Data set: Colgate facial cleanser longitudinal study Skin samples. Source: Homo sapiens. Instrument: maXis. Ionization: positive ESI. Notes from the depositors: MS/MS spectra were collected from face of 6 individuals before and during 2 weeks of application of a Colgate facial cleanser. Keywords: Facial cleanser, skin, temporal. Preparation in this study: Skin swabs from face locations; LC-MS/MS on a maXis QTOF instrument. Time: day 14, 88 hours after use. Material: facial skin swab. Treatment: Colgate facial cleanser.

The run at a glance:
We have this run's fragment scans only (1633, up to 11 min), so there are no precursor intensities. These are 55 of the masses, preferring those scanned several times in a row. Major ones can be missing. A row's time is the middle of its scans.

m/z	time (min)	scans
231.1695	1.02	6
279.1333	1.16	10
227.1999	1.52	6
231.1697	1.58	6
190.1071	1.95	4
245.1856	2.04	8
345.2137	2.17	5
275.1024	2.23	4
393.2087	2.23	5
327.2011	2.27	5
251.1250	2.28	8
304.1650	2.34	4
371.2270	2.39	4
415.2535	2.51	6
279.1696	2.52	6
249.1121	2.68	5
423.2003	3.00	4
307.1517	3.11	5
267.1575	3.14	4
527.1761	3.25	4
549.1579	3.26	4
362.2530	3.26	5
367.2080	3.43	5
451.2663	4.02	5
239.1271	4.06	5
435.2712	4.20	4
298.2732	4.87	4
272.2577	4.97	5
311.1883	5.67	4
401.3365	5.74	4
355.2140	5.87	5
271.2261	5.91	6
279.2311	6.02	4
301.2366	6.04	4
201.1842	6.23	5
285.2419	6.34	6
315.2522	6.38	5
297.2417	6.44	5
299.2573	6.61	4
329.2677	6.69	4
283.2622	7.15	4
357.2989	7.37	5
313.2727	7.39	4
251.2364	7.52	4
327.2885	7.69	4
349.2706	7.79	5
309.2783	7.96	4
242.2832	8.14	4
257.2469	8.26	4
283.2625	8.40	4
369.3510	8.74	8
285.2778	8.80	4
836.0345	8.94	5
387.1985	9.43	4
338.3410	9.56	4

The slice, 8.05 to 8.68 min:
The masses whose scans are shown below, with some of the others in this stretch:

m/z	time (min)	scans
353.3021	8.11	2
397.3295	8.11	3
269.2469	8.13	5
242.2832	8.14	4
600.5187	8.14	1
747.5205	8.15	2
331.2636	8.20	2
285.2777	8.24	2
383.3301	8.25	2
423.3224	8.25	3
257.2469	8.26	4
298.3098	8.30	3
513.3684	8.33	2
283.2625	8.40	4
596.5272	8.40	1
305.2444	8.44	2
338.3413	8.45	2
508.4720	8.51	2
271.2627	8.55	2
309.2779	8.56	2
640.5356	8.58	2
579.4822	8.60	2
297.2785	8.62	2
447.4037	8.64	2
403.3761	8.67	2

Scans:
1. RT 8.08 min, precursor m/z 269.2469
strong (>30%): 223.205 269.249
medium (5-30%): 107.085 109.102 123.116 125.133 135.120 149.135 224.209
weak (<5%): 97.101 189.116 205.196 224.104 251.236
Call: Probably FA 15:1 ethyl ester, C17H32O2, as [M+H]+.
Peak formulas, by exact mass: 97.101 C7H13+; 107.085 C8H11+; 109.102 C8H13+; 123.116 C9H15+; 125.133 C9H17+; 205.196 C15H25+; 223.205 C15H27O+ (C2H6O lost); 251.236 C17H31O+ (H2O lost); 269.249 precursor

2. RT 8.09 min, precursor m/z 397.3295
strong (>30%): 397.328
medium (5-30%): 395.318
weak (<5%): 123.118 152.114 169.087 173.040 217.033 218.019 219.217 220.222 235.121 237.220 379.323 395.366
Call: Tentative composition C24H45O4+.

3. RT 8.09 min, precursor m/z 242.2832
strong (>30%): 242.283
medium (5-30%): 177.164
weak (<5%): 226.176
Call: Tentative composition C16H36N+.

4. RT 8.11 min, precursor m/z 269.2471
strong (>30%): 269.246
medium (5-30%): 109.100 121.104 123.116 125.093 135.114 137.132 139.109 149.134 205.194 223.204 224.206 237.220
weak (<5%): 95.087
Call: Probably FA 15:1 ethyl ester, C17H32O2, as [M+H]+. A better scan would help confirm this.
Peak formulas, by exact mass: 109.100 C8H13+; 123.116 C9H15+; 137.132 C10H17+; 205.194 C15H25+; 223.204 C15H27O+ (C2H6O lost); 237.220 C16H29O+ (CH4O lost); 269.246 precursor

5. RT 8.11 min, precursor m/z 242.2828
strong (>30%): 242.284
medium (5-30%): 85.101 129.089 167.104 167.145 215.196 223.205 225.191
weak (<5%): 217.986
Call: Tentative composition C16H36N+.

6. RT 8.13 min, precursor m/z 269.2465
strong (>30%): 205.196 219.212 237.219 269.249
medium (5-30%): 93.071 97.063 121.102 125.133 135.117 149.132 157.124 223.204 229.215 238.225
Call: A weak lead: FA 16:1 methyl ester, C17H32O2, [M+H]+.
Peak formulas, by exact mass: 93.071 C7H9+; 121.102 C9H13+; 125.133 C9H17+; 135.117 C10H15+; 205.196 C15H25+; 219.212 C16H27+; 223.204 C15H27O+ (C2H6O lost); 229.215 C14H29O2+ (C3H4 lost); 237.219 C16H29O+ (CH4O lost); 269.249 precursor

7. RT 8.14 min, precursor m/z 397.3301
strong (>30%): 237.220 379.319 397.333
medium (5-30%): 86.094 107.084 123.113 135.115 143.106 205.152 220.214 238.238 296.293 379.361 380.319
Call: Tentative composition C24H45O4+.
Peak formulas, by exact mass: 135.115 C10H15+; 143.106 C8H15O2+; 237.220 C16H29O+; 379.319 C24H43O3+ (H2O lost); 397.333 precursor

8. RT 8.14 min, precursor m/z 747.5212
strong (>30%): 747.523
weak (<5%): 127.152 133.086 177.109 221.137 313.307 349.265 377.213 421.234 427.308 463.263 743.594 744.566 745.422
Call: Tentative composition C38H76NaO12+. A better scan would help confirm this.

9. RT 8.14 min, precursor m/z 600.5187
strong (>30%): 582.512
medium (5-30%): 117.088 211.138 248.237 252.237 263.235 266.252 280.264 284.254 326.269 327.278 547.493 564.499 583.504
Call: Tentative composition C35H70NO6+.
Peak formulas, by exact mass: 248.237 C17H30N+; 263.235 C18H31O+; 280.264 C18H34NO+; 326.269 C19H36NO3+; 547.493 C32H67O6+ (C3H3N lost); 564.499 C35H66NO4+ (2 H2O lost); 582.512 C35H68NO5+ (H2O lost)

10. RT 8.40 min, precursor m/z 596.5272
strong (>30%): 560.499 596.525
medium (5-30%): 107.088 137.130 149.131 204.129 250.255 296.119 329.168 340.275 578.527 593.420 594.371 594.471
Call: Tentative composition C36H70NO5+. This ion alone may not settle the call. Much of the strong signal is not assigned to this ion.

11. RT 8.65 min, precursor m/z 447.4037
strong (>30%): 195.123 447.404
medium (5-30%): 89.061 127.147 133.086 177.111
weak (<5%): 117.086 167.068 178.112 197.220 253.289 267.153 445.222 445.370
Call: Ion C26H55O5+, likely [M+H]+ of C26H54O5; structure open. Likely class: Organooxygen compounds.
Peak formulas, by exact mass: 127.147 C9H19+; 195.123 C8H19O5+; 253.289 C18H37+; 447.404 precursor
Possible structures for C26H54O5 [M+H]+ (probability): 2-[2-[2-(2-octadecoxyethoxy)ethoxy]ethoxy]ethanol, CCCCCCCCCCCCCCCCCCOCCOCCOCCOCCO: 0.38; 1-[2-[2-[2-(2-hexoxyethoxy)ethoxy]ethoxy]ethoxy]dodecane, CCCCCCCCCCCCOCCOCCOCCOCCOCCCCCC: 0.04; 1-[2-[2-[2-(2-octoxyethoxy)ethoxy]ethoxy]ethoxy]decane, CCCCCCCCCCOCCOCCOCCOCCOCCCCCCCC: 0.04; 1-[2-[2-[2-(2-pentoxyethoxy)ethoxy]ethoxy]ethoxy]tridecane, CCCCCCCCCCCCCOCCOCCOCCOCCOCCCCC: 0.03; not listed: 0.51

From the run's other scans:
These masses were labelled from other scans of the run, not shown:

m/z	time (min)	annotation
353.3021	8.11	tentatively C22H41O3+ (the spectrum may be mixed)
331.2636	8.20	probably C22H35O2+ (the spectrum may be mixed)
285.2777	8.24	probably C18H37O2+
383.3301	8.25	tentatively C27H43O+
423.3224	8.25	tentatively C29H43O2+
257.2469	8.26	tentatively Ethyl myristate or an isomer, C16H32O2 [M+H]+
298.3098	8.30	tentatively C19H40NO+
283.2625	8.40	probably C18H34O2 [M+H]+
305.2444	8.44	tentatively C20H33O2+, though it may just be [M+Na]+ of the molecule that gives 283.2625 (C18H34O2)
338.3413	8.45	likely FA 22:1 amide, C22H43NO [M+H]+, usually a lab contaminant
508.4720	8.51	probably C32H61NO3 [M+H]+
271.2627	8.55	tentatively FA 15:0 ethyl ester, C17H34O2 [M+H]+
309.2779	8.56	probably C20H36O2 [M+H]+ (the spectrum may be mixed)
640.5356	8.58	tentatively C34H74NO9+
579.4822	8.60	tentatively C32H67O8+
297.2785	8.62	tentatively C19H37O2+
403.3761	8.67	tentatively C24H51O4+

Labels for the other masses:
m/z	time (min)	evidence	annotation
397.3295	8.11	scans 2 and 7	tentatively C24H45O4+
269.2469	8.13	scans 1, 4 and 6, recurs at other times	likely FA 15:1 ethyl ester, C17H32O2 [M+H]+ (perhaps background, or a peak's tail)
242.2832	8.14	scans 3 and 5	tentatively C16H36N+
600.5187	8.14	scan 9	tentatively C35H70NO6+
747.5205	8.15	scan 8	tentatively C38H76NaO12+
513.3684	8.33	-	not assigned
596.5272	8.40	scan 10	tentatively C36H70NO5+ (the spectrum may be mixed)
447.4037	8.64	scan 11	probably C26H54O5 [M+H]+